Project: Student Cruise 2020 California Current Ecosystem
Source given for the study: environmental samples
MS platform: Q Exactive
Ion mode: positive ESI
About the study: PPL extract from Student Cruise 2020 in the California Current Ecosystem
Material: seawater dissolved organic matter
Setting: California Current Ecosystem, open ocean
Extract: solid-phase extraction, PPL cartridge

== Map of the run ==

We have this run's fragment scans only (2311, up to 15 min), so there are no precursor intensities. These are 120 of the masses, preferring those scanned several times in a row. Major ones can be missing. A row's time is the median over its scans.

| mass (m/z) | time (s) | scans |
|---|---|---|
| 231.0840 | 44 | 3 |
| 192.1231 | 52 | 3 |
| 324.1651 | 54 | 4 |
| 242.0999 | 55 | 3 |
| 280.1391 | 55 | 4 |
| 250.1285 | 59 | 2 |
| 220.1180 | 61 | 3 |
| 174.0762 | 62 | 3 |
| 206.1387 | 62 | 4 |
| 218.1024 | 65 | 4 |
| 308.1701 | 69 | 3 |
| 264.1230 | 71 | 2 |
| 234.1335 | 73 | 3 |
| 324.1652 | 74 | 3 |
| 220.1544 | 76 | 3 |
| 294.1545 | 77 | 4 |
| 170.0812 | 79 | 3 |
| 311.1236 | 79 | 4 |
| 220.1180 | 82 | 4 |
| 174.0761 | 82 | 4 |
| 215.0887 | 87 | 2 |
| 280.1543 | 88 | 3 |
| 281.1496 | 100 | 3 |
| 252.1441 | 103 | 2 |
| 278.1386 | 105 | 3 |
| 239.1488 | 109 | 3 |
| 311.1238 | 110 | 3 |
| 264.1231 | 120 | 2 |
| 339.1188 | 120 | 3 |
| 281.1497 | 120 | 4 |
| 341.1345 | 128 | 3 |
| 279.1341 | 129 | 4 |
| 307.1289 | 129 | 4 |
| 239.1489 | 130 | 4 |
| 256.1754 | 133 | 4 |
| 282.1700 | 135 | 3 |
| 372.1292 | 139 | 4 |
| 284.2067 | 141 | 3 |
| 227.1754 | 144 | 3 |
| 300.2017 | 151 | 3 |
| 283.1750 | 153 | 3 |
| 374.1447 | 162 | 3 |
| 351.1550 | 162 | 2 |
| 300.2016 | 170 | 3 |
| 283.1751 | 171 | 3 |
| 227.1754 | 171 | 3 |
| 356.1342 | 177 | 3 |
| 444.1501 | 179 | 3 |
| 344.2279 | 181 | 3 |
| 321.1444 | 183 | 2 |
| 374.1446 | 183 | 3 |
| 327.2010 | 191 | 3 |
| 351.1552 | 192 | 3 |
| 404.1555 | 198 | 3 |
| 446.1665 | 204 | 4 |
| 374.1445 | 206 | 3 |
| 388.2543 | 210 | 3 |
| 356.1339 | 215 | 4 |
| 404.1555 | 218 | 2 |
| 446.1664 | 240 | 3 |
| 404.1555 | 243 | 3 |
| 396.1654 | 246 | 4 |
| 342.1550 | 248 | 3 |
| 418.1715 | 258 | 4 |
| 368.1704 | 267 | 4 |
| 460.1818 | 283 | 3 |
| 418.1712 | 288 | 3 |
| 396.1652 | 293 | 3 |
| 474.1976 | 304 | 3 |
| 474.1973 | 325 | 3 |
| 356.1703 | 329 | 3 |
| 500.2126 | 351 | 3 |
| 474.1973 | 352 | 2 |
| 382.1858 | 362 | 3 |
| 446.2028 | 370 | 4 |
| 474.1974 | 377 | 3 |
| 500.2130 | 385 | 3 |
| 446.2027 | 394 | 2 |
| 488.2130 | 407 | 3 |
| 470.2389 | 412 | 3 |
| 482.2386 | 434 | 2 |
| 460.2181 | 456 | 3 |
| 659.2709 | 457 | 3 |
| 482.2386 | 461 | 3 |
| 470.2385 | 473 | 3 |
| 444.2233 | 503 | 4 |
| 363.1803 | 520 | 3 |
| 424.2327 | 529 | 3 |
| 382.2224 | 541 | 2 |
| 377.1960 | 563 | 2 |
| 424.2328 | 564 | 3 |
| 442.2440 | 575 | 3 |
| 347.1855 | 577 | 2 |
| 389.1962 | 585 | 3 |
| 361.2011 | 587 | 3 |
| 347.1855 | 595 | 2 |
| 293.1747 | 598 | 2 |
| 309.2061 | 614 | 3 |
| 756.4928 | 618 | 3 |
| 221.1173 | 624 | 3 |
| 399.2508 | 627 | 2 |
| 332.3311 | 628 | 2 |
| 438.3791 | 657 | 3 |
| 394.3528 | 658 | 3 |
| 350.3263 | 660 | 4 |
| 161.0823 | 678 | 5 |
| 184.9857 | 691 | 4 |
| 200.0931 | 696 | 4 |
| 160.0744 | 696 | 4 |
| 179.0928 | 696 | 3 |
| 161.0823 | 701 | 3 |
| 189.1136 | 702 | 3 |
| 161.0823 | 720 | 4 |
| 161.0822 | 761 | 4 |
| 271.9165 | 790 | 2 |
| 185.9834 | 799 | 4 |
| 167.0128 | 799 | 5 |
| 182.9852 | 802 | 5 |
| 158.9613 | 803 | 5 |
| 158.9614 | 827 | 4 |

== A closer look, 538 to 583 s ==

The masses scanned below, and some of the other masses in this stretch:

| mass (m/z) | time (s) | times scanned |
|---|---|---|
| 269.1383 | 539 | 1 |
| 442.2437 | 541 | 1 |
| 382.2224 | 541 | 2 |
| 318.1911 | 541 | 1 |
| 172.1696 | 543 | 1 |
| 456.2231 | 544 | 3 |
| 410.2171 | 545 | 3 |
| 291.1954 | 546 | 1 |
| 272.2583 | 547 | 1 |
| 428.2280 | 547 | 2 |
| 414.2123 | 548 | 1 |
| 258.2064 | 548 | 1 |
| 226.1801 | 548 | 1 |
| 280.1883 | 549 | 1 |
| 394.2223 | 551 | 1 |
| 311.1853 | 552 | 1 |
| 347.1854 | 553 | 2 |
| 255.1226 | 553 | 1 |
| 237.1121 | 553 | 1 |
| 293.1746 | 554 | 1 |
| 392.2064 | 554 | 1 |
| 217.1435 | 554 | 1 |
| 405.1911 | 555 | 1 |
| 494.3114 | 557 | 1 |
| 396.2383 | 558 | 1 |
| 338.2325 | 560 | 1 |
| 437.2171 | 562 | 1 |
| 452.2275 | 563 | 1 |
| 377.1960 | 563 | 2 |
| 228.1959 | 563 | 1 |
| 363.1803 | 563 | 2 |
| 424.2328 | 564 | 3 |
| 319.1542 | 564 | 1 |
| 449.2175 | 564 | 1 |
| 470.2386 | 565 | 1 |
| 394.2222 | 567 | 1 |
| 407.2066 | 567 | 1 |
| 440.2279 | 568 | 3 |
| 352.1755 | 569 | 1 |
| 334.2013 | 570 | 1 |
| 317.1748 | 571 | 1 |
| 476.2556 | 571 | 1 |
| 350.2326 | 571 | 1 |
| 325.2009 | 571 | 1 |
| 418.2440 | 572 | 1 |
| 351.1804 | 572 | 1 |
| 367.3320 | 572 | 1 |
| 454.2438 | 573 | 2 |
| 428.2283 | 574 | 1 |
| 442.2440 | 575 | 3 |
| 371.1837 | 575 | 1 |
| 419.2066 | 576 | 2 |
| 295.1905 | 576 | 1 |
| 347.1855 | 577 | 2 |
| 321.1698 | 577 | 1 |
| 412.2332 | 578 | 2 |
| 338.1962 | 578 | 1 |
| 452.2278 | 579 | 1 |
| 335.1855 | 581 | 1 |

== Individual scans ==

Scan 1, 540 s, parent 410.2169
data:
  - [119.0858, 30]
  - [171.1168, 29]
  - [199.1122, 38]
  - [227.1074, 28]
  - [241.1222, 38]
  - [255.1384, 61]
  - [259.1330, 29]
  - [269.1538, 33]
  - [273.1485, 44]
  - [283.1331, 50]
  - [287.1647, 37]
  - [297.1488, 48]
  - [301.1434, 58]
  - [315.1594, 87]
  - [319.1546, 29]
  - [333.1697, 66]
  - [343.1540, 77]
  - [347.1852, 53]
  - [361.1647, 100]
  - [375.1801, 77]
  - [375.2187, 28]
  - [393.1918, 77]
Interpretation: C21H32NO7+; most likely C21H28O7 as [M+NH4]+. No structure assigned.

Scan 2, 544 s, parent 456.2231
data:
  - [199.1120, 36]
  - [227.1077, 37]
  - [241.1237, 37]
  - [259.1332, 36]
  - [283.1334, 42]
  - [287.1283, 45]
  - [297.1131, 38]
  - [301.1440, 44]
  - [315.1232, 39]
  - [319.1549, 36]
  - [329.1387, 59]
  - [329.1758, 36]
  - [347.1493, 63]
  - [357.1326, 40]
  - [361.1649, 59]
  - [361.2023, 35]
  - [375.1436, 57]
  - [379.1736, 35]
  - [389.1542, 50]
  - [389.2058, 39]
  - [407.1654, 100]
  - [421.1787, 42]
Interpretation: Composition C22H34NO9+; not identified further. (p = 1.00).
Peak assignments: 199.1120 = C14H15O+ | 227.1077 = C15H15O2+ | 241.1237 = C16H17O2+ | 259.1332 = C16H19O3+ | 319.1549 = C18H23O5+ | 329.1387 = C19H21O5+ | 329.1758 = C20H25O4+ | 347.1493 = C19H23O6+ | 361.1649 = C20H25O6+ | 361.2023 = C21H29O5+ loss of CH5NO4 | 389.2058 = C18H31NO8+•

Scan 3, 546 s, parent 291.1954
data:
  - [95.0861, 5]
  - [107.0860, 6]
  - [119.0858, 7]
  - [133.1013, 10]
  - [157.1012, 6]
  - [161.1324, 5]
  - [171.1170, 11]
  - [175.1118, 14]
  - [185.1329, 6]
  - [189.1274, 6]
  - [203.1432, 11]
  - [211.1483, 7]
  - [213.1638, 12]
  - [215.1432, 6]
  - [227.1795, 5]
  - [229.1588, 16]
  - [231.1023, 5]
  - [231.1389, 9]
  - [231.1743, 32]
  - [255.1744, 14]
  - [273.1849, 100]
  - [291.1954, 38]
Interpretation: C18H27O3+; most likely C18H26O3 as [M+H]+. No structure assigned. (p = 0.97).
Peak assignments: 95.0861 = C7H11+ | 107.0860 = C8H11+ | 119.0858 = C9H11+ | 133.1013 = C10H13+ | 157.1012 = C12H13+ | 161.1324 = C12H17+ | 171.1170 = C13H15+ | 175.1118 = C12H15O+ | 185.1329 = C14H17+ | 189.1274 = C13H17O+ | 203.1432 = C14H19O+ loss of C4H8O2 | 211.1483 = C16H19+ | 213.1638 = C16H21+ loss of C2H6O3 | 215.1432 = C15H19O+ loss of C3H8O2 | 227.1795 = C17H23+ loss of CH2O2 + H2O | 229.1588 = C16H21O+ loss of C2H6O2 | 231.1389 = C15H19O2+ loss of C3H8O | 231.1743 = C16H23O+ loss of C2H4O2 | 255.1744 = C18H23O+ loss of 2 H2O | 291.1954 = C18H27O3+ precursor

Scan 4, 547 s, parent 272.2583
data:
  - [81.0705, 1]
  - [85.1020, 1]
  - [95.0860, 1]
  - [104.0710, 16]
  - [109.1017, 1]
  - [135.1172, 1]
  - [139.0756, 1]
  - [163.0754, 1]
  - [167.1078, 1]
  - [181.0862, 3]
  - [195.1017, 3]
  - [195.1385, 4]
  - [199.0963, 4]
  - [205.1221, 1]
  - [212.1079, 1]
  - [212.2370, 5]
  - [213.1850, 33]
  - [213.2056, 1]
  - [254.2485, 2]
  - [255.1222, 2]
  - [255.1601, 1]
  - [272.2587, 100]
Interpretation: Composition C16H34NO2+; not identified further. A better scan would help confirm this. (p = 0.98).
Peak assignments: 85.1020 = C6H13+ | 104.0710 = C4H10NO2+ | 109.1017 = C8H13+ | 213.1850 = C13H25O2+ loss of C3H9N | 254.2485 = C16H32NO+ loss of H2O | 272.2587 = C16H34NO2+ precursor

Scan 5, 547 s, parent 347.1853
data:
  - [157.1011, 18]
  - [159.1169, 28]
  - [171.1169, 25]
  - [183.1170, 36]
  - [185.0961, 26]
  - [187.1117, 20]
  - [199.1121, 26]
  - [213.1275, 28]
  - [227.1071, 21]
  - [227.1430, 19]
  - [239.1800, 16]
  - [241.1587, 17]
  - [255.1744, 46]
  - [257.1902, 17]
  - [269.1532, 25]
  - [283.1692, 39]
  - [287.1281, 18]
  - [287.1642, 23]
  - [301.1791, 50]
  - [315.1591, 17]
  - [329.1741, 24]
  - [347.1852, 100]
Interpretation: C20H27O5+; most likely C20H26O5 as [M+H]+. No structure assigned. (p = 0.87).
Peak assignments: 157.1011 = C12H13+ | 159.1169 = C12H15+ | 171.1169 = C13H15+ | 183.1170 = C14H15+ | 185.0961 = C13H13O+ | 187.1117 = C13H15O+ | 199.1121 = C14H15O+ | 213.1275 = C15H17O+ | 227.1071 = C15H15O2+ | 227.1430 = C16H19O+ | 239.1800 = C18H23+ | 241.1587 = C17H21O+ | 257.1902 = C18H25O+ loss of C2H2O4 | 287.1281 = C17H19O4+ loss of C3H8O | 347.1852 = C20H27O5+ precursor

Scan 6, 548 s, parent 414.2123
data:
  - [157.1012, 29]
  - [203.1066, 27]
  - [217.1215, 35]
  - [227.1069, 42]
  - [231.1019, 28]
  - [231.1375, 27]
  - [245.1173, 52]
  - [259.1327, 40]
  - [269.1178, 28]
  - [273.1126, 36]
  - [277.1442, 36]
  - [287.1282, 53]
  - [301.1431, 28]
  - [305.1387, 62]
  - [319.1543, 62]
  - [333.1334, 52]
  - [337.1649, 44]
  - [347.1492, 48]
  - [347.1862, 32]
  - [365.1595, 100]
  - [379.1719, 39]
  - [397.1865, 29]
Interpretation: C20H32NO8+; most likely C20H28O8 as [M+NH4]+. No structure assigned. (p = 0.97).
Peak assignments: 157.1012 = C12H13+ | 203.1066 = C13H15O2+ | 227.1069 = C15H15O2+ | 269.1178 = C17H17O3+ | 277.1442 = C16H21O4+ | 287.1282 = C17H19O4+ | 305.1387 = C17H21O5+ | 319.1543 = C18H23O5+ | 337.1649 = C18H25O6+ loss of C2H7NO2 | 347.1492 = C19H23O6+ | 397.1865 = C20H29O8+ loss of NH3

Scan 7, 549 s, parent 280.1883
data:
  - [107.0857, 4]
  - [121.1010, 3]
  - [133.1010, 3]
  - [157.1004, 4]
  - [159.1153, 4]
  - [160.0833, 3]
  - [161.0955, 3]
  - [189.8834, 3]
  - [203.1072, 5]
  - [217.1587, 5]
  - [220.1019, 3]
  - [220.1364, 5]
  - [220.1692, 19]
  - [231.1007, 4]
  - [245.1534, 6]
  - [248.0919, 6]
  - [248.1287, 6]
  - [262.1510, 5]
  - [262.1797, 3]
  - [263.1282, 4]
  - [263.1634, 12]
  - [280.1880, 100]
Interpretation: Best ion formula, uncertain: C14H27NNaO3+.

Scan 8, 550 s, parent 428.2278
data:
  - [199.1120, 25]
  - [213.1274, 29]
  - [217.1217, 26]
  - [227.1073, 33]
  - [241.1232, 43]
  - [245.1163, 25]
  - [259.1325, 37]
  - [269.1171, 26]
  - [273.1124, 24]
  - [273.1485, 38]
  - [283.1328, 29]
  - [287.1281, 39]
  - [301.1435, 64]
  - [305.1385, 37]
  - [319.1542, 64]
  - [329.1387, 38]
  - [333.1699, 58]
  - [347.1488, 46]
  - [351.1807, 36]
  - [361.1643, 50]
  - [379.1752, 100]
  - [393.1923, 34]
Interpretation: C21H34NO8+; most likely C21H30O8 as [M+NH4]+. No structure assigned.

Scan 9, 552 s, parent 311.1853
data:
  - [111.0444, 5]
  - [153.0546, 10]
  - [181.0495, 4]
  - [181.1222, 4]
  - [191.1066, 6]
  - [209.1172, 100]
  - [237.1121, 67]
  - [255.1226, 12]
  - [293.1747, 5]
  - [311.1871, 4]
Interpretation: C17H27O5+; most likely C17H26O5 as [M+H]+. No structure assigned. (p = 0.83).
Peak assignments: 111.0444 = C6H7O2+ | 153.0546 = C8H9O3+ | 181.0495 = C9H9O4+ | 191.1066 = C12H15O2+ | 209.1172 = C12H17O3+ | 311.1871 = C17H27O5+ precursor

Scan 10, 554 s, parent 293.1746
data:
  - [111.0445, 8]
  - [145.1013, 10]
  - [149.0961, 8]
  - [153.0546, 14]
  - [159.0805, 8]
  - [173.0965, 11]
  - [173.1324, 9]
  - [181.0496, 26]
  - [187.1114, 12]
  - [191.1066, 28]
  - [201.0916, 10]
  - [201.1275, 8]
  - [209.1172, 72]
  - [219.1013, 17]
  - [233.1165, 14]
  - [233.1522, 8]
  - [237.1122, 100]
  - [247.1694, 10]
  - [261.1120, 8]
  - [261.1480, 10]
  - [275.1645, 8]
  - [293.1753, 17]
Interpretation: Comes out with scan 9, and together they fit one molecule, C17H26O5, as [M+H]+ there and [M+H-H2O]+ here. So this ion is probably C17H25O4+.
Peak assignments: 111.0445 = C6H7O2+ | 145.1013 = C11H13+ | 149.0961 = C10H13O+ | 153.0546 = C8H9O3+ | 159.0805 = C11H11O+ | 173.0965 = C12H13O+ | 173.1324 = C13H17+ | 181.0496 = C9H9O4+ | 191.1066 = C12H15O2+ | 201.1275 = C14H17O+ loss of C3H8O3 | 209.1172 = C12H17O3+ loss of C5H8O | 237.1122 = C13H17O4+ loss of C4H8 | 247.1694 = C16H23O2+ loss of CH2O2 | 275.1645 = C17H23O3+ loss of H2O | 293.1753 = C17H25O4+ precursor

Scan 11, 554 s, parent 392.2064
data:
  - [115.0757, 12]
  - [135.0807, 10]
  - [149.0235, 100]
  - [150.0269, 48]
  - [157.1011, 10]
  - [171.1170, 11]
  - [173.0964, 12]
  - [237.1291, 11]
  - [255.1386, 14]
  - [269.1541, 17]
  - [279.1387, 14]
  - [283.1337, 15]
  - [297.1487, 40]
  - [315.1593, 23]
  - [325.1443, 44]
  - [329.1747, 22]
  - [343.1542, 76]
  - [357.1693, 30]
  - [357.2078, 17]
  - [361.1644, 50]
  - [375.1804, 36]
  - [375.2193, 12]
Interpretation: C21H30NO6+; most likely C21H26O6 as [M+NH4]+. No structure assigned.

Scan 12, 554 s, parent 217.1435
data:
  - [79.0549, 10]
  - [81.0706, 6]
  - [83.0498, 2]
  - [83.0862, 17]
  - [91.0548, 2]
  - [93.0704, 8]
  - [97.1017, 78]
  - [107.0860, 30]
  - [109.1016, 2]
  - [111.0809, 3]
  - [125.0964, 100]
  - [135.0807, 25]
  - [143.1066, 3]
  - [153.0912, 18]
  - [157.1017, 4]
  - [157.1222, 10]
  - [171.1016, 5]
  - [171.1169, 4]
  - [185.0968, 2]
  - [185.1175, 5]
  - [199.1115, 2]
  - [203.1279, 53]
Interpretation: [M+H]+ of C11H20O4, probably Dimethyl azelate, COC(=O)CCCCCCCC(=O)OC. (p = 0.71). Likely class: Fatty Acyls.
Structure candidates for C11H20O4 [M+H]+, most likely first: 71% Dimethyl azelate, COC(=O)CCCCCCCC(=O)OC | 4% 10-Methoxy-10-oxodecanoic acid, COC(=O)CCCCCCCCC(=O)O | 25% something else
Peak assignments: 79.0549 = C6H7+ | 81.0706 = C6H9+ | 83.0862 = C6H11+ | 93.0704 = C7H9+ | 97.1017 = C7H13+ | 107.0860 = C8H11+ | 125.0964 = C8H13O+ loss of C3H8O3 | 135.0807 = C9H11O+ | 153.0912 = C9H13O2+ | 157.1222 = C9H17O2+ (*CCCCCCCC(=O)OC) | 171.1016 = C9H15O3+ loss of C2H6O | 185.1175 = C10H17O3+ loss of CH4O | 203.1279 = C10H19O4+ loss of CH2

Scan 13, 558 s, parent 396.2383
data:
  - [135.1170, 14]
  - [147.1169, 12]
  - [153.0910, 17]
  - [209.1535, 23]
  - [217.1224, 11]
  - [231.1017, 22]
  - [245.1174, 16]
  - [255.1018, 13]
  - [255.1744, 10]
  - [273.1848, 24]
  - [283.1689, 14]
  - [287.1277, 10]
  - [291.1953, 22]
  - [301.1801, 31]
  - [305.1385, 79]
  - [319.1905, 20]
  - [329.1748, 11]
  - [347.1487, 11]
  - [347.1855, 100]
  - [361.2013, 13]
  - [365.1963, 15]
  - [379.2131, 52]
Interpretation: C21H34NO6+; most likely C21H30O6 as [M+NH4]+. No structure assigned.

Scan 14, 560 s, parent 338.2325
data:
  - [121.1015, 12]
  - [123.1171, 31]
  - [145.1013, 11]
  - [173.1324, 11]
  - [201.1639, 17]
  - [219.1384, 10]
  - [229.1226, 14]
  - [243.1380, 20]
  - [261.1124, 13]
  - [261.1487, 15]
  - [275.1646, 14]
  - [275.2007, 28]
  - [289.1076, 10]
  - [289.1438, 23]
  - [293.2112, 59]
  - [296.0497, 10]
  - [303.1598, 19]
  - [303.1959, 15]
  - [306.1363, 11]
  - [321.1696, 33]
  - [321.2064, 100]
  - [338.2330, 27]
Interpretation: C19H32NO4+; most likely C19H28O4 as [M+NH4]+. No structure assigned. (p = 0.89).
Peak assignments: 121.1015 = C9H13+ | 123.1171 = C9H15+ | 145.1013 = C11H13+ | 173.1324 = C13H17+ | 201.1639 = C15H21+ | 219.1384 = C14H19O2+ | 243.1380 = C16H19O2+ | 261.1487 = C16H21O3+ | 275.1646 = C17H23O3+ | 275.2007 = C18H27O2+ loss of CH5NO2 | 303.1959 = C19H27O3+ loss of H2O + NH3 | 321.2064 = C19H29O4+ loss of NH3 | 338.2330 = C19H32NO4+ precursor

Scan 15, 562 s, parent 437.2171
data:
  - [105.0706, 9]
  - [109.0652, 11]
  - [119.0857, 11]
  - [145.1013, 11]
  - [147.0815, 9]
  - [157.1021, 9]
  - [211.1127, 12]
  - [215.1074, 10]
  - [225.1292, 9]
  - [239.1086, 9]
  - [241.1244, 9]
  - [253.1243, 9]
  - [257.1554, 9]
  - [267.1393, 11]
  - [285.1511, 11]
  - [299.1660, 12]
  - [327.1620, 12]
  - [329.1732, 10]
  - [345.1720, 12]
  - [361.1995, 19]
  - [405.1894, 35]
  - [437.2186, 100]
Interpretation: C23H33O8+; most likely C23H32O8 as [M+H]+. No structure assigned. (p = 0.77).
Peak assignments: 105.0706 = C8H9+ | 109.0652 = C7H9O+ | 119.0857 = C9H11+ | 145.1013 = C11H13+ | 147.0815 = C10H11O+ | 157.1021 = C12H13+ | 211.1127 = C15H15O+ | 215.1074 = C14H15O2+ | 225.1292 = C16H17O+ | 239.1086 = C16H15O2+ | 257.1554 = C17H21O2+ | 299.1660 = C19H23O3+ | 345.1720 = C20H25O5+ loss of C3H8O3 | 437.2186 = C23H33O8+ precursor

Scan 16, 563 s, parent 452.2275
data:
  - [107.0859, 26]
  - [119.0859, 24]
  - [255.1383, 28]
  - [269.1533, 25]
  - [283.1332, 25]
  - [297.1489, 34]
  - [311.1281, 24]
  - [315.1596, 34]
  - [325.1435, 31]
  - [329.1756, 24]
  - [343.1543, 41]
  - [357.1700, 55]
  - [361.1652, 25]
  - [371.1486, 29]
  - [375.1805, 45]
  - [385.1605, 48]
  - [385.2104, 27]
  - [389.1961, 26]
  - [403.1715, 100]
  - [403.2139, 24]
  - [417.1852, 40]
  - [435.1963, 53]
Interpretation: Composition C23H34NO8+; not identified further.

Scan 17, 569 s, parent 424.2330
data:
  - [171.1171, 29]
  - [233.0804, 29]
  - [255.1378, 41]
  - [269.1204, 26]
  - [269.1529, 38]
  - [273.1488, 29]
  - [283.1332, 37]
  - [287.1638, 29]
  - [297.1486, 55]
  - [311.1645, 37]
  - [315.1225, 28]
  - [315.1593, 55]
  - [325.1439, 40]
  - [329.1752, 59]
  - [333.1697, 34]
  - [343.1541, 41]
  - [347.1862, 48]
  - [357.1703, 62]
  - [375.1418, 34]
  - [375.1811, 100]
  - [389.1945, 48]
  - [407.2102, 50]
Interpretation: C22H34NO7+; most likely C22H30O7 as [M+NH4]+. No structure assigned.

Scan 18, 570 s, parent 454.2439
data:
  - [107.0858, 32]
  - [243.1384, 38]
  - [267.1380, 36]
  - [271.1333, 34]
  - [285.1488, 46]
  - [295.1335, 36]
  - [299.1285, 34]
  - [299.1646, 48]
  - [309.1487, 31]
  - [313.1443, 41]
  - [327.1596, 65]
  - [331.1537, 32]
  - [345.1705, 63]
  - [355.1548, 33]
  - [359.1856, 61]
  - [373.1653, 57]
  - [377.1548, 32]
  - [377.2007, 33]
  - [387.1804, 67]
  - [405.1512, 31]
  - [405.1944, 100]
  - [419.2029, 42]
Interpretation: C23H36NO8+; most likely C23H32O8 as [M+NH4]+. No structure assigned.

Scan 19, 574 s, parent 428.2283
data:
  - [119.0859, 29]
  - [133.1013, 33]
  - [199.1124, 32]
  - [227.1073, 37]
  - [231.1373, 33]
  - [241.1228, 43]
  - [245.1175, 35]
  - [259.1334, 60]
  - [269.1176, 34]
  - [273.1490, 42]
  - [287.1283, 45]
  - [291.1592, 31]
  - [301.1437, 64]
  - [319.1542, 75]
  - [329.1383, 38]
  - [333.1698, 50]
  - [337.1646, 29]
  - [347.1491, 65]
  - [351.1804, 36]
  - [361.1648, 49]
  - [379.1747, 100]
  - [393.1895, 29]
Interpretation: C21H34NO8+; most likely C21H30O8 as [M+NH4]+. No structure assigned.

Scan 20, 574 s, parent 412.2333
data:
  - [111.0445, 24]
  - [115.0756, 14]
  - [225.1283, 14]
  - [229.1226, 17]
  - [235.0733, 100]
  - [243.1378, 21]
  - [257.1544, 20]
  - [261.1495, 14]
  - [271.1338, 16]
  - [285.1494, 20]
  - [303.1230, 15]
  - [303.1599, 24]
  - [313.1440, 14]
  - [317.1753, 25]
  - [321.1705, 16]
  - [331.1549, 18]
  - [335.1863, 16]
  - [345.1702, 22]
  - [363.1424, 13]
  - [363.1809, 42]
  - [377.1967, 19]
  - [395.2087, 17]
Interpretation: C21H34NO7+; most likely C21H30O7 as [M+NH4]+. No structure assigned. (p = 0.98).
Peak assignments: 111.0445 = C6H7O2+ | 115.0756 = C6H11O2+ | 225.1283 = C16H17O+ | 261.1495 = C16H21O3+ | 285.1494 = C18H21O3+ | 303.1599 = C18H23O4+ | 313.1440 = C19H21O4+ | 317.1753 = C19H25O4+ | 321.1705 = C18H25O5+ loss of C3H9NO2 | 331.1549 = C19H23O5+ | 335.1863 = C19H27O5+ loss of C2H7NO2 | 345.1702 = C20H25O5+ | 363.1809 = C20H27O6+ | 377.1967 = C21H29O6+ loss of H2O + NH3 | 395.2087 = C21H31O7+ loss of NH3

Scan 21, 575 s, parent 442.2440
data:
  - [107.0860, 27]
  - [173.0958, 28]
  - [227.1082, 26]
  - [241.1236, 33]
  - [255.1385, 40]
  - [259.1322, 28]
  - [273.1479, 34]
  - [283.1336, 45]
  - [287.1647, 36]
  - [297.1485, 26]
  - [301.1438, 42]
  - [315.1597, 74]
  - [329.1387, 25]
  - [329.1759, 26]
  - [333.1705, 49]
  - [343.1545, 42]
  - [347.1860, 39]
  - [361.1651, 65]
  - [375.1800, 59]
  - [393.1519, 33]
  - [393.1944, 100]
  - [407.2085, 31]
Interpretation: C22H36NO8+; most likely C22H32O8 as [M+NH4]+. No structure assigned. (p = 0.96).
Peak assignments: 107.0860 = C8H11+ | 173.0958 = C12H13O+ | 227.1082 = C15H15O2+ | 241.1236 = C16H17O2+ | 315.1597 = C19H23O4+ | 329.1387 = C19H21O5+ | 329.1759 = C20H25O4+ | 333.1705 = C19H25O5+ | 343.1545 = C20H23O5+ | 347.1860 = C20H27O5+ | 361.1651 = C20H25O6+ | 407.2085 = C22H31O7+ loss of H2O + NH3

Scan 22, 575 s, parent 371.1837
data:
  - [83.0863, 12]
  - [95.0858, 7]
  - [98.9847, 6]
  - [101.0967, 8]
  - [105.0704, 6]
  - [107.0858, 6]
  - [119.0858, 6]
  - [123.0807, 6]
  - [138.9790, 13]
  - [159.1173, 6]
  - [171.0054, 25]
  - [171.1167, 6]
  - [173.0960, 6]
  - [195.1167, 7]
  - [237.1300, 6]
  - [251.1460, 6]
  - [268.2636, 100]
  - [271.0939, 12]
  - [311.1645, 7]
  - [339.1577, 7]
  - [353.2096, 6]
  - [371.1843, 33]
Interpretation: Best ion formula, uncertain: C20H28NaO5+. This ion alone may not settle the call. Much of the strong signal is not assigned to this ion.

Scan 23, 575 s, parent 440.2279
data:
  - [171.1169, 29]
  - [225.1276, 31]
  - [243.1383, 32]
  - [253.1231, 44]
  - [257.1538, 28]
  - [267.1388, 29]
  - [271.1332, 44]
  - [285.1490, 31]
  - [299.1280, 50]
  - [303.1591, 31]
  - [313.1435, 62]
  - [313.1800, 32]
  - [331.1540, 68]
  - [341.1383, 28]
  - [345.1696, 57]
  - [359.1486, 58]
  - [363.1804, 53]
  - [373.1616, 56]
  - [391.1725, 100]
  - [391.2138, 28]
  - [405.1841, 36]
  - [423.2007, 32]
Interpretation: C22H34NO8+; most likely C22H30O8 as [M+NH4]+. No structure assigned.

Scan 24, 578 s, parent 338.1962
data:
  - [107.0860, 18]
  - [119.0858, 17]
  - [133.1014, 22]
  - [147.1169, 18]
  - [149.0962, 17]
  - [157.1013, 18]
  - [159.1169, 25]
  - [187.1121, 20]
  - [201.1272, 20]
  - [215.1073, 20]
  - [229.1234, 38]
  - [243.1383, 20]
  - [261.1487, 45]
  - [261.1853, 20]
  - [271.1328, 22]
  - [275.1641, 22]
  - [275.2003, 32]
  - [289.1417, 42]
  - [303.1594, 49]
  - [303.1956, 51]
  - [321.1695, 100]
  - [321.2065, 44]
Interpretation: C18H28NO5+; most likely C18H24O5 as [M+NH4]+. No structure assigned. (p = 0.94).
Peak assignments: 107.0860 = C8H11+ | 119.0858 = C9H11+ | 133.1014 = C10H13+ | 147.1169 = C11H15+ | 149.0962 = C10H13O+ | 157.1013 = C12H13+ | 159.1169 = C12H15+ | 187.1121 = C13H15O+ | 229.1234 = C15H17O2+ | 243.1383 = C16H19O2+ | 261.1487 = C16H21O3+ loss of C2H7NO2 | 261.1853 = C17H25O2+ loss of CH3NO3 | 303.1594 = C18H23O4+ loss of H2O + NH3

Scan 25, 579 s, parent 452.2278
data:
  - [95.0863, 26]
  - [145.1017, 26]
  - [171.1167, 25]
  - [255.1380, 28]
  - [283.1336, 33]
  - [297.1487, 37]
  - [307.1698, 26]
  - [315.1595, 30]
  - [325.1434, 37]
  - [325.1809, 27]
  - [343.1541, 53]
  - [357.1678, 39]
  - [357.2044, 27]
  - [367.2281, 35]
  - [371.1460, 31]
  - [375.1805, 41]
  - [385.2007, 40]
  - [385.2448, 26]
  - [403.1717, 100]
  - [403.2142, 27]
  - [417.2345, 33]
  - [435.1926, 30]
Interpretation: C23H34NO8+; most likely C23H30O8 as [M+NH4]+. No structure assigned.

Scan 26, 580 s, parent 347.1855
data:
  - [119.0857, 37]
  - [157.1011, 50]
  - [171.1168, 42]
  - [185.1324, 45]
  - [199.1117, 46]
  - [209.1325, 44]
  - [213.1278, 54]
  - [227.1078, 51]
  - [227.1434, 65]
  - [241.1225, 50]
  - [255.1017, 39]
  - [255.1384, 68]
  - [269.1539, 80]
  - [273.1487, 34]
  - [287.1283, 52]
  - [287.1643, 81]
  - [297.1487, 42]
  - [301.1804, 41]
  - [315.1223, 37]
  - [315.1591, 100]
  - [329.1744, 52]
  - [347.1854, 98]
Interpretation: Composition C20H27O5+; not identified further. (p = 1.00).
Peak assignments: 119.0857 = C9H11+ | 157.1011 = C12H13+ | 171.1168 = C13H15+ | 185.1324 = C14H17+ | 199.1117 = C14H15O+ | 209.1325 = C16H17+ | 213.1278 = C15H17O+ | 227.1078 = C15H15O2+ | 227.1434 = C16H19O+ | 241.1225 = C16H17O2+ | 255.1384 = C17H19O2+ loss of C3H8O3 | 269.1539 = C18H21O2+ loss of C2H6O3 | 273.1487 = C17H21O3+ loss of C3H6O2 | 287.1283 = C17H19O4+ loss of C3H8O | 301.1804 = C19H25O3+ loss of CH2O2 | 347.1854 = C20H27O5+ precursor

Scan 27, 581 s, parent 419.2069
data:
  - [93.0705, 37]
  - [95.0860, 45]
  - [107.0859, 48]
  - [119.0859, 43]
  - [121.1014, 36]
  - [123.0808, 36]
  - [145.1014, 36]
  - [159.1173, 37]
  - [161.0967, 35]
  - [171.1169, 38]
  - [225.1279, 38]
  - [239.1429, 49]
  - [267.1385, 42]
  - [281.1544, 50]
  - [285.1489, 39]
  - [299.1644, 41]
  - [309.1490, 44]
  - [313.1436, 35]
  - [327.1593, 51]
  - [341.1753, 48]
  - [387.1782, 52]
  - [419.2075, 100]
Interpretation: Composition C23H31O7+; not identified further. (p = 1.00). Likely class: Prenol lipids.
Peak assignments: 93.0705 = C7H9+ | 95.0860 = C7H11+ | 107.0859 = C8H11+ | 119.0859 = C9H11+ | 121.1014 = C9H13+ | 123.0808 = C8H11O+ | 145.1014 = C11H13+ | 159.1173 = C12H15+ | 161.0967 = C11H13O+ | 171.1169 = C13H15+ | 225.1279 = C16H17O+ | 267.1385 = C18H19O2+ | 281.1544 = C19H21O2+ | 285.1489 = C18H21O3+ | 299.1644 = C19H23O3+ | 309.1490 = C20H21O3+ | 327.1593 = C20H23O4+ loss of C3H8O3 | 341.1753 = C21H25O4+ loss of C2H6O3 | 419.2075 = C23H31O7+ precursor

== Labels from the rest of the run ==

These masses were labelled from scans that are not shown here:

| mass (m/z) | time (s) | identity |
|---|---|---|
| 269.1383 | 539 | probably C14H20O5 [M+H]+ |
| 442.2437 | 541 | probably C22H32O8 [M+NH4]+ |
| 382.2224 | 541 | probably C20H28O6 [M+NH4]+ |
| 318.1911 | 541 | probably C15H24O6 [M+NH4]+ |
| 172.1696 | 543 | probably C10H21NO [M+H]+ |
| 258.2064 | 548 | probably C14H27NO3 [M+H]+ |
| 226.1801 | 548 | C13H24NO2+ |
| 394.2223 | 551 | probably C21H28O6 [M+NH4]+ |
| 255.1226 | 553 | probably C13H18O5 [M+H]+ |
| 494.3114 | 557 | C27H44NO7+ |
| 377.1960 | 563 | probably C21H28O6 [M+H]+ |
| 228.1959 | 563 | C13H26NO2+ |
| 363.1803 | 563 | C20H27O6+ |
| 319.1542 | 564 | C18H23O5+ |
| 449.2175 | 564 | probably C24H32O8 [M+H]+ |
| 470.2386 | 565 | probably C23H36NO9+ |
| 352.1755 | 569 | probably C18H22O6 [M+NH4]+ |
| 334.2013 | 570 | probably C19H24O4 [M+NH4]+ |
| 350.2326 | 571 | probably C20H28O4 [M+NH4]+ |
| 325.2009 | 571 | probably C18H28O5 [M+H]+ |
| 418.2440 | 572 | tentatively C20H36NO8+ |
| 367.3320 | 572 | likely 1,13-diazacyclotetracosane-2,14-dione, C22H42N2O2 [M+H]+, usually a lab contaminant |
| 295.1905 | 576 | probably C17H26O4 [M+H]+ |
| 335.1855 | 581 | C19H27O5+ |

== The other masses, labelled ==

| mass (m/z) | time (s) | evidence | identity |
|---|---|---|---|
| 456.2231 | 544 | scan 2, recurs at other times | C22H34NO9+ (perhaps background, or a peak's tail) |
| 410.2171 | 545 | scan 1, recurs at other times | probably C21H28O7 [M+NH4]+ (perhaps background, or a peak's tail) |
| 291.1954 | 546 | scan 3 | probably C18H26O3 [M+H]+ |
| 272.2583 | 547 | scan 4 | probably C16H34NO2+ |
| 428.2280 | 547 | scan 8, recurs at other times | probably C21H30O8 [M+NH4]+ (perhaps background, or a peak's tail) |
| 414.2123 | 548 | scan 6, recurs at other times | probably C20H28O8 [M+NH4]+ (perhaps background, or a peak's tail) |
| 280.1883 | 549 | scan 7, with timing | probably [M+Na]+ of the molecule that gives 258.2064 (C14H27NO3) |
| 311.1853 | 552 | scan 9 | probably C17H26O5 [M+H]+ |
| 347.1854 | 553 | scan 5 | probably C20H26O5 [M+H]+ |
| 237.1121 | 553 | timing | probably [M+H-H2O]+ of the molecule that gives 255.1226 (C13H18O5) |
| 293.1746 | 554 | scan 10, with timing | probably [M+H-H2O]+ of the molecule that gives 311.1853 (C17H26O5) |
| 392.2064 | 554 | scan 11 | probably C21H26O6 [M+NH4]+ |
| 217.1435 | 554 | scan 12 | likely Dimethyl azelate, C11H20O4 [M+H]+ |
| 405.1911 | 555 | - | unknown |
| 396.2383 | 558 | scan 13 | probably C21H30O6 [M+NH4]+ |
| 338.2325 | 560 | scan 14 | probably C19H28O4 [M+NH4]+ |
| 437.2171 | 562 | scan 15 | probably C23H32O8 [M+H]+ |
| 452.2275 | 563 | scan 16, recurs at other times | probably C23H34NO8+ (perhaps background, or a peak's tail) |
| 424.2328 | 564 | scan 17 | probably C22H30O7 [M+NH4]+ |
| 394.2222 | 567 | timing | probably [M+NH4]+ of the molecule that gives 377.1960 (C21H28O6) |
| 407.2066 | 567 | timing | probably [M+H]+ of the molecule that gives 424.2328 (C22H30O7) |
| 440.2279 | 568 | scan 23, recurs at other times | probably C22H30O8 [M+NH4]+ (perhaps background, or a peak's tail) |
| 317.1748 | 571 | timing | probably [M+H]+ of the molecule that gives 334.2013 (C19H24O4) |
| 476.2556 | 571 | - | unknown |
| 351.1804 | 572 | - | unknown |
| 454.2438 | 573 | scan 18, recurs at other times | probably C23H32O8 [M+NH4]+ (perhaps background, or a peak's tail) |
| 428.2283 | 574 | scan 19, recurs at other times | probably C21H30O8 [M+NH4]+ (perhaps background, or a peak's tail) |
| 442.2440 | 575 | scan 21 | probably C22H32O8 [M+NH4]+ |
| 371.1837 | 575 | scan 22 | tentatively C20H28NaO5+ (the spectrum may be mixed) |
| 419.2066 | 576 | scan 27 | C23H31O7+ |
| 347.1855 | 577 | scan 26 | C20H27O5+ |
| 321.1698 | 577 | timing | probably [M+H]+ of the molecule that gives 338.1962 (C18H24O5) |
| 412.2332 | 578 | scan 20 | probably C21H30O7 [M+NH4]+ |
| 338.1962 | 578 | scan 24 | probably C18H24O5 [M+NH4]+ |
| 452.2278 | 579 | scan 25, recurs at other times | probably C23H30O8 [M+NH4]+ (perhaps background, or a peak's tail) |

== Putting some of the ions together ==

- At 548 s, 2 masses probably come from one molecule, C14H27NO3: 258.2064 [M+H]+ and 280.1883 [M+Na]+.
- At 552 s, 2 masses probably come from one molecule, C17H26O5: 311.1853 [M+H]+ and 293.1746 [M+H-H2O]+.
- At 553 s, 2 masses probably come from one molecule, C13H18O5: 255.1226 [M+H]+ and 237.1121 [M+H-H2O]+.
- At 563 s, 2 masses probably come from one molecule, C21H28O6: 377.1960 [M+H]+ and 394.2222 [M+NH4]+.
- At 564 s, 2 masses probably come from one molecule, C22H30O7: 424.2328 [M+NH4]+ and 407.2066 [M+H]+.
- At 570 s, 2 masses probably come from one molecule, C19H24O4: 334.2013 [M+NH4]+ and 317.1748 [M+H]+.
- At 578 s, 2 masses probably come from one molecule, C18H24O5: 338.1962 [M+NH4]+ and 321.1698 [M+H]+.